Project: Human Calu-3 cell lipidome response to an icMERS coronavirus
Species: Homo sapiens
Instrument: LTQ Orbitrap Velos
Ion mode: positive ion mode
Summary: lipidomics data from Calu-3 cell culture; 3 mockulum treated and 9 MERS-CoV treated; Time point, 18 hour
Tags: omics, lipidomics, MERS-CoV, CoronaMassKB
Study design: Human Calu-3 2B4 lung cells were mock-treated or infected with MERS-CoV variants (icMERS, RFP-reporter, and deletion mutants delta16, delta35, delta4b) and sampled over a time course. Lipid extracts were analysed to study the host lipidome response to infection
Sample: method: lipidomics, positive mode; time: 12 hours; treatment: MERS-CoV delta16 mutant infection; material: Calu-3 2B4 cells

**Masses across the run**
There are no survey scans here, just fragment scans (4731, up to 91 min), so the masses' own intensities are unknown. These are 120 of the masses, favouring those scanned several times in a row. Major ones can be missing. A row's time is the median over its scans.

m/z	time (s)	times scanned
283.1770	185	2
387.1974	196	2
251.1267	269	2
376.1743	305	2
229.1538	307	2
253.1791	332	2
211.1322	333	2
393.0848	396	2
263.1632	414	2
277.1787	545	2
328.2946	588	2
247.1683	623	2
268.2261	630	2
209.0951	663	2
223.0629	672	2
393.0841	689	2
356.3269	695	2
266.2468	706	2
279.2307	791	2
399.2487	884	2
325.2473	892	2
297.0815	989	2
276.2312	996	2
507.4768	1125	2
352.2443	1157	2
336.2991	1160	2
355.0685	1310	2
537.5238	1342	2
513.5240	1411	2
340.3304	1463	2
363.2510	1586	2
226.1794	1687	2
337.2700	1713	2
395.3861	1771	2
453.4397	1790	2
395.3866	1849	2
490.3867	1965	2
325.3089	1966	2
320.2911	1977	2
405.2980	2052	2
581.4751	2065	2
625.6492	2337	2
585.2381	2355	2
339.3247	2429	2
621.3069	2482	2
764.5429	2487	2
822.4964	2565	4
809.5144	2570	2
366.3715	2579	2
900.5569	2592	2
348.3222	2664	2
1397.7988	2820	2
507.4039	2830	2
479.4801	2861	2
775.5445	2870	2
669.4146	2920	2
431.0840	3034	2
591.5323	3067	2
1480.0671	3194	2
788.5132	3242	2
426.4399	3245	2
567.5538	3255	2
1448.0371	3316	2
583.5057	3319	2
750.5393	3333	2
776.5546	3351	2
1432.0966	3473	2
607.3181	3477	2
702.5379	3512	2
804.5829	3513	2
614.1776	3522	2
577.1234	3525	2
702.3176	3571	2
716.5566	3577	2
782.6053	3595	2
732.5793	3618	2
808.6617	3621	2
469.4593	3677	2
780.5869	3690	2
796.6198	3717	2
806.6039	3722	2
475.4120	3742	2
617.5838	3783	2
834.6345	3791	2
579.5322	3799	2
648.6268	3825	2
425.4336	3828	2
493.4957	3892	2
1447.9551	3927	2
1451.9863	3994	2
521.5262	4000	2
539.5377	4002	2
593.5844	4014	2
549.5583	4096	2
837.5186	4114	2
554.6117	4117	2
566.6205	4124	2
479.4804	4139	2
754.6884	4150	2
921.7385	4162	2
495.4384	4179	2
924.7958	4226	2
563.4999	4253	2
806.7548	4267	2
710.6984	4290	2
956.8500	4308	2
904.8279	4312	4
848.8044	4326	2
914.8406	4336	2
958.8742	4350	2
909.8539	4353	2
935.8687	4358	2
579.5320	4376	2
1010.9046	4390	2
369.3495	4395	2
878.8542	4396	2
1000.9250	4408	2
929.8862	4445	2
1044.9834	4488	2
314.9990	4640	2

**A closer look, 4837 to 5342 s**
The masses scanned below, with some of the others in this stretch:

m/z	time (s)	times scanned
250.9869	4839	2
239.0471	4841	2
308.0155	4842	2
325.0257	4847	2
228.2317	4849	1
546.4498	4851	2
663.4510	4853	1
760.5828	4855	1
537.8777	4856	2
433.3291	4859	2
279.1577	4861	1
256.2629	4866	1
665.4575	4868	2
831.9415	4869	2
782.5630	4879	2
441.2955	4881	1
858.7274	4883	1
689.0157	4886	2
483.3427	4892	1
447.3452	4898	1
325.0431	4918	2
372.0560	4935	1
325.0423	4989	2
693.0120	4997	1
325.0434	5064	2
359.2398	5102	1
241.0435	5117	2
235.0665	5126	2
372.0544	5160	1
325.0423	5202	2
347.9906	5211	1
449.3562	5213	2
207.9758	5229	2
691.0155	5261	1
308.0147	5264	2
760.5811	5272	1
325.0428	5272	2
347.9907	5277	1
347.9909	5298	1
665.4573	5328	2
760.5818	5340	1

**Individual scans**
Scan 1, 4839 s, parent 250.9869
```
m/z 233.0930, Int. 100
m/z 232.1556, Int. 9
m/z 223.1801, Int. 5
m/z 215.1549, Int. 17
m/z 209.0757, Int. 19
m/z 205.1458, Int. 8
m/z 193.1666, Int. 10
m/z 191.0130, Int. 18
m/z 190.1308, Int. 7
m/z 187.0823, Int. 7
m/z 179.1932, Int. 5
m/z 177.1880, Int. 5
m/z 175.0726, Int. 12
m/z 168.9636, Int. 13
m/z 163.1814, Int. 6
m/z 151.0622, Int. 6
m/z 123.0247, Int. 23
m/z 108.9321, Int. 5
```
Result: Likely inorganic or metal-containing ion. A better scan would help confirm this.

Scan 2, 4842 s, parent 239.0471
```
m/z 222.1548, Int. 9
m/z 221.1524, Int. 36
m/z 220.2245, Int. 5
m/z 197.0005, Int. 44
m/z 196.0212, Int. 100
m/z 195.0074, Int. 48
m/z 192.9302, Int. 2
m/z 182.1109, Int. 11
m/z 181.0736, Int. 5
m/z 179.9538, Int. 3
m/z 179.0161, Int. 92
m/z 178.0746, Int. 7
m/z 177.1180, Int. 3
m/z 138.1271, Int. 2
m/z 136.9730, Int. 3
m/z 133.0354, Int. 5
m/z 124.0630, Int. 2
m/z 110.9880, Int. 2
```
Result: Likely inorganic or metal-containing ion. A better scan would help confirm this.

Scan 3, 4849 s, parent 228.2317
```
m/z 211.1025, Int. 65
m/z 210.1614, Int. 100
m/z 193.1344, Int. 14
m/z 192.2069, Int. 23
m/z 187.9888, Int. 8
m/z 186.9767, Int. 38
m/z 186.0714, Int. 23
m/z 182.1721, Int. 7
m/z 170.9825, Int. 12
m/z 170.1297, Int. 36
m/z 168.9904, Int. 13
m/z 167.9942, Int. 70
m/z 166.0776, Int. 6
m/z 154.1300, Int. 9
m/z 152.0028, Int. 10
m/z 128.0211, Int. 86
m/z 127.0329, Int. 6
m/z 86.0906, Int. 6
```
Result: Ion formula probably C14H30NO+. A better scan would help confirm this. Much of the strong signal is not assigned to this ion.

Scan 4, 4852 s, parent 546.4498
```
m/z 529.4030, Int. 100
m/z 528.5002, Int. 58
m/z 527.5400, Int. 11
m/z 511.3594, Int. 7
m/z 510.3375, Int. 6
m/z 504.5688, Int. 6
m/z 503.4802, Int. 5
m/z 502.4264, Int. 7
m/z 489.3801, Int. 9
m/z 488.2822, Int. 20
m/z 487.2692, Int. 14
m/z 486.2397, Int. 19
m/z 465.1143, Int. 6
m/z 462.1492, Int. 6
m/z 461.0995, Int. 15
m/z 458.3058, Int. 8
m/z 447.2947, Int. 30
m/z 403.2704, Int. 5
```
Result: Composition C34H60NO4+; not identified further. A better scan would help confirm this. Much of the strong signal is not assigned to this ion.

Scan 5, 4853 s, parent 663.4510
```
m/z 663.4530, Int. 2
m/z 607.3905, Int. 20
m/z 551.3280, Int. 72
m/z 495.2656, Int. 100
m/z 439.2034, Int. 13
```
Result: Tentatively Tris(2,4-di-tert-butylphenyl)phosphate, CC(C)(C)c1ccc(OP(=O)(Oc2ccc(C(C)(C)C)cc2C(C)(C)C)Oc2ccc(C(C)(C)C)cc2C(C)(C)C)c(C(C)(C)C)c1 (C42H63O4P, [M+H]+).
Possible structures for C42H63O4P [M+H]+ (probability):
  Tris(2,4-di-tert-butylphenyl)phosphate, CC(C)(C)c1ccc(OP(=O)(Oc2ccc(C(C)(C)C)cc2C(C)(C)C)Oc2ccc(C(C)(C)C)cc2C(C)(C)C)c(C(C)(C)C)c1: 54%
  tris(3,5-ditert-butylphenyl) phosphate, CC(C)(C)c1cc(OP(=O)(Oc2cc(C(C)(C)C)cc(C(C)(C)C)c2)Oc2cc(C(C)(C)C)cc(C(C)(C)C)c2)cc(C(C)(C)C)c1: 4%
  none of these: 42%
Fragment ions:
  663.4530 C42H64O4P+ precursor
  607.3905 C38H56O4P+ (loss of C4H8)
  551.3280 C34H48O4P+
  495.2656 C30H40O4P+
  439.2034 C26H32O4P+

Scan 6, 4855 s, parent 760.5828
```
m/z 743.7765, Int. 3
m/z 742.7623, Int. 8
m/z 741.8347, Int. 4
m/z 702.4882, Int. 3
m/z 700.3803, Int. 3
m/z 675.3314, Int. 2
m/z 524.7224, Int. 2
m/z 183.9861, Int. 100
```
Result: Composition C42H83NO8P+; not identified further. A better scan would help confirm this.

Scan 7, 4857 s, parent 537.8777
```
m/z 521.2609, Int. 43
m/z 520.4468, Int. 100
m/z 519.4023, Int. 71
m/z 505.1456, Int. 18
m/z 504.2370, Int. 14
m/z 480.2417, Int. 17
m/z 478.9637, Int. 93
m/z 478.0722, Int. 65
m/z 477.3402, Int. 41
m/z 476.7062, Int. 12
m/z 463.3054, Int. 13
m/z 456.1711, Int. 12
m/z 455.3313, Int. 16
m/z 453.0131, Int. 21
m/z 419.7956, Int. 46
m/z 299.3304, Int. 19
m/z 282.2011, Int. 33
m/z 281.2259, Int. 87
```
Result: Likely inorganic or metal-containing ion. A better scan would help confirm this.

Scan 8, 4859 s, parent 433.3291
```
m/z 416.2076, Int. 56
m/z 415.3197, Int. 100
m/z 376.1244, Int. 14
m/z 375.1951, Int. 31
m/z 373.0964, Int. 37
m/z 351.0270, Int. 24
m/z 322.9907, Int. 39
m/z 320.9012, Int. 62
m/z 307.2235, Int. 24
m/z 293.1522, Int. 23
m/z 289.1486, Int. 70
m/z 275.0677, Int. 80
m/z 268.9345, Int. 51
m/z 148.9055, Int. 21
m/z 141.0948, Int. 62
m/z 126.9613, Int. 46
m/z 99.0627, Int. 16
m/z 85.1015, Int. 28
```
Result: Composition C27H45O4+; not identified further. Much of the strong signal is not assigned to this ion.

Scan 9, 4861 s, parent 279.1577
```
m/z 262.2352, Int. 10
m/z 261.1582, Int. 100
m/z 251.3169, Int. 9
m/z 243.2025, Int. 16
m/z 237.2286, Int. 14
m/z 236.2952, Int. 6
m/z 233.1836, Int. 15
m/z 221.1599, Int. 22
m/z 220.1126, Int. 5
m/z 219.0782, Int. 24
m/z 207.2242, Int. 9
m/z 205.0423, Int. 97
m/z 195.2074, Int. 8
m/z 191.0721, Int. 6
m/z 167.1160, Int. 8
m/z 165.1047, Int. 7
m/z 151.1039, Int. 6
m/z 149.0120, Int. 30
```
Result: Ion formula probably C16H23O4+. A better scan would help confirm this. Much of the strong signal is not assigned to this ion.

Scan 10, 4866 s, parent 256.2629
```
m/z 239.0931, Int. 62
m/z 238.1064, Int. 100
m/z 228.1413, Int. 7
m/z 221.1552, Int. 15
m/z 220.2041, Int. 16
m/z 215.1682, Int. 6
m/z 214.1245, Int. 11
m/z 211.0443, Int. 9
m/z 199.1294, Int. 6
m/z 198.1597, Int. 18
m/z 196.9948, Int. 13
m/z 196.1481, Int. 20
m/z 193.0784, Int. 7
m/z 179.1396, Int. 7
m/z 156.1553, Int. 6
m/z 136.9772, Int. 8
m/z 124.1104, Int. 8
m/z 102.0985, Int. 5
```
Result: Ion formula probably C16H34NO+. A better scan would help confirm this. Much of the strong signal is not assigned to this ion.

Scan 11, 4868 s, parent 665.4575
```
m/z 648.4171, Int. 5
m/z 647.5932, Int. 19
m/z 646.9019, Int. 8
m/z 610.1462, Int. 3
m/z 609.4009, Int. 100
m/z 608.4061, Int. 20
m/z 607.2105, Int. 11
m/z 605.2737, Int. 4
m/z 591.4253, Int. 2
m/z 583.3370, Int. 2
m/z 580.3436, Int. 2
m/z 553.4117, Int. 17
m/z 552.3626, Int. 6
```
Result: Ion formula probably C42H64O4P+. What was isolated is the M+2 isotope of that ion.

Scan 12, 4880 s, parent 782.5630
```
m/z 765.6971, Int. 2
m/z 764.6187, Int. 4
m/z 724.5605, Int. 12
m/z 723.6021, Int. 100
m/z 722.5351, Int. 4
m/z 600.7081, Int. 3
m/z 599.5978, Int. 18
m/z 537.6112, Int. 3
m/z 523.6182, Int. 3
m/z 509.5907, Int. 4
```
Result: Composition C42H82NNaO8P+; not identified further. A better scan would help confirm this.

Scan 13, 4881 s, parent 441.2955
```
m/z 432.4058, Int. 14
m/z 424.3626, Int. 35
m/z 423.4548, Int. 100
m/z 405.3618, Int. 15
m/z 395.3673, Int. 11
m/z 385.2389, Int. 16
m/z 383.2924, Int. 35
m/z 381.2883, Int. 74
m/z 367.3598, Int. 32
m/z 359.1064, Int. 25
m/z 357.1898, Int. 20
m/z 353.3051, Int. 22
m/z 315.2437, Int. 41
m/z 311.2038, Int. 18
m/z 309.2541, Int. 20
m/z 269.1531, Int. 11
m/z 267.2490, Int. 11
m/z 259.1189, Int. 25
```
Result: Composition C26H42NaO4+; not identified further. Another ion of the same compound would help confirm this.

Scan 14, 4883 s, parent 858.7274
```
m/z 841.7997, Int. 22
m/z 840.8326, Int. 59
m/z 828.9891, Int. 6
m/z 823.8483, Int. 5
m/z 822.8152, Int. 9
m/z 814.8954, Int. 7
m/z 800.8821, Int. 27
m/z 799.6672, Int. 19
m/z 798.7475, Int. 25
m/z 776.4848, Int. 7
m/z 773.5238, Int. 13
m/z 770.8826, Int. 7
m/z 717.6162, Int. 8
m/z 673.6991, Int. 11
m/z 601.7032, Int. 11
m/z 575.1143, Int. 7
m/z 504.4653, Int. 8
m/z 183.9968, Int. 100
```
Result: Ion formula probably C50H101NO7P+. Another ion of the same compound would help confirm this. Much of the strong signal is not assigned to this ion.

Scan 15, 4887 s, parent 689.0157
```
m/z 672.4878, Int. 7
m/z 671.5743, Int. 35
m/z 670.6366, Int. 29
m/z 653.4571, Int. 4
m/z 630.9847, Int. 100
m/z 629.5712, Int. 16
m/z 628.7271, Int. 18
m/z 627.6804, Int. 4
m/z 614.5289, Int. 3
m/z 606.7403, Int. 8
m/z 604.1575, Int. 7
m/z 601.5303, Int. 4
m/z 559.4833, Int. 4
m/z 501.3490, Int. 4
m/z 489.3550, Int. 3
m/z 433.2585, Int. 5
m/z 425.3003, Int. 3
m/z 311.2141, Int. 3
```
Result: Likely inorganic or metal-containing ion.

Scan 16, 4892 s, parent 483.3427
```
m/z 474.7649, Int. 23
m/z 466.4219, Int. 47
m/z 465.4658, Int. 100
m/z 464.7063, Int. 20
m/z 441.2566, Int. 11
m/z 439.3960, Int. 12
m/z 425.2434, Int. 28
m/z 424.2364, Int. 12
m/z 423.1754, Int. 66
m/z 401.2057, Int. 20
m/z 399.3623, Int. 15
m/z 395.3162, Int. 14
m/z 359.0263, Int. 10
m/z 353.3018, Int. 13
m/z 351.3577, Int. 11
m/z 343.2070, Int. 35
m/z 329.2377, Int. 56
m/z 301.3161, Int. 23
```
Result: Ion formula probably C29H48NaO4+. Another ion of the same compound would help confirm this.

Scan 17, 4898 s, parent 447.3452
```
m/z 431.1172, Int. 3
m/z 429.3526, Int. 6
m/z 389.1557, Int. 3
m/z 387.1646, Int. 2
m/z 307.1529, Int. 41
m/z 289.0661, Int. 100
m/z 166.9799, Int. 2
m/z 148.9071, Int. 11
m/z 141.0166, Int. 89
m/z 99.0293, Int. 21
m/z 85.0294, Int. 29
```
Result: Ion formula probably C28H47O4+. A better scan would help confirm this. Much of the strong signal is not assigned to this ion.

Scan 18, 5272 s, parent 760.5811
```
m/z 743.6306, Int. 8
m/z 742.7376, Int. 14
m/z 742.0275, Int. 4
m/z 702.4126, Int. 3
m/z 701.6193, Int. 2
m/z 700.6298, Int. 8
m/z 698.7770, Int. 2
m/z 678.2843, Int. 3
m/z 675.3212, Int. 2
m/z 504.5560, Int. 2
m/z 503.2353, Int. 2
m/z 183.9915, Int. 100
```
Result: Composition C42H83NO8P+; not identified further. Likely class: Glycerophospholipids.
Fragment ions:
  183.9915 C7H5O4P+•

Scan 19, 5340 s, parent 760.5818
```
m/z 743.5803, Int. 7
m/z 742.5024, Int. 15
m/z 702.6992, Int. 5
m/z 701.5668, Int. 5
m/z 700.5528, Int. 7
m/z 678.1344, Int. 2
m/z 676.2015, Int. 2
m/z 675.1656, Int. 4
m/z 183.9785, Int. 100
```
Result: Composition C42H83NO8P+; not identified further. Likely class: Glycerophospholipids.

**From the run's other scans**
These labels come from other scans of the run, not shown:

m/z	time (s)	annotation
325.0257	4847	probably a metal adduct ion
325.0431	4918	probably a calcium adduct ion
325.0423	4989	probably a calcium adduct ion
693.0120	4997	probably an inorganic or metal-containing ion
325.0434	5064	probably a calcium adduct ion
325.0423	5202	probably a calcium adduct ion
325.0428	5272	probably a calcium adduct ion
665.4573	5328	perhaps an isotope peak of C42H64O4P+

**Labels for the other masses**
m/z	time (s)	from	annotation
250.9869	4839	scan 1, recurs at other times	probably an inorganic or metal-containing ion (perhaps background, or a peak's tail)
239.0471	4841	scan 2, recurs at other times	probably an inorganic or metal-containing ion (perhaps background, or a peak's tail)
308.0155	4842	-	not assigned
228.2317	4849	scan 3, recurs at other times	tentatively C14H30NO+ (the spectrum may be mixed) (perhaps background, or a peak's tail)
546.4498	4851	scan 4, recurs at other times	probably C34H60NO4+ (the spectrum may be mixed) (perhaps background, or a peak's tail)
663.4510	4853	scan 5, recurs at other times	tentatively Tris(2,4-di-tert-butylphenyl)phosphate, C42H63O4P [M+H]+, usually a lab contaminant (perhaps background, or a peak's tail)
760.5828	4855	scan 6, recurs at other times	probably C42H83NO8P+ (perhaps background, or a peak's tail)
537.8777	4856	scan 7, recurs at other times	probably an inorganic or metal-containing ion (perhaps background, or a peak's tail)
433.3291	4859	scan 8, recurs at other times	probably C27H45O4+ (the spectrum may be mixed) (perhaps background, or a peak's tail)
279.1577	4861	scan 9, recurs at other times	tentatively C16H23O4+ (the spectrum may be mixed) (perhaps background, or a peak's tail)
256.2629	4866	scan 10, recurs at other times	tentatively C16H34NO+ (the spectrum may be mixed) (perhaps background, or a peak's tail)
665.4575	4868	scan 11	perhaps an isotope peak of C42H64O4P+
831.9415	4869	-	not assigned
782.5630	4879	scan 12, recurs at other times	probably C42H82NNaO8P+ (perhaps background, or a peak's tail)
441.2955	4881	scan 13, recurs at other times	probably C26H42NaO4+ (perhaps background, or a peak's tail)
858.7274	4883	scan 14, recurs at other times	tentatively C50H101NO7P+ (the spectrum may be mixed) (perhaps background, or a peak's tail)
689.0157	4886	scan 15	probably an inorganic or metal-containing ion
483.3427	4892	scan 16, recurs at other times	tentatively C29H48NaO4+ (perhaps background, or a peak's tail)
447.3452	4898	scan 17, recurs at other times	tentatively C28H47O4+ (the spectrum may be mixed) (perhaps background, or a peak's tail)
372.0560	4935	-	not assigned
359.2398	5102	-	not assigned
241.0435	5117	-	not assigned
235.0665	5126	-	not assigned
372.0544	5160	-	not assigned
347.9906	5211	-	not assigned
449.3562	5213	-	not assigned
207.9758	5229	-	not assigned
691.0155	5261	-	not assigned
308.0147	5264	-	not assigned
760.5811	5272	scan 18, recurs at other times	C42H83NO8P+ (perhaps background, or a peak's tail)
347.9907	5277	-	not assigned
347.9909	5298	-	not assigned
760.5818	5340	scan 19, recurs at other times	C42H83NO8P+ (perhaps background, or a peak's tail)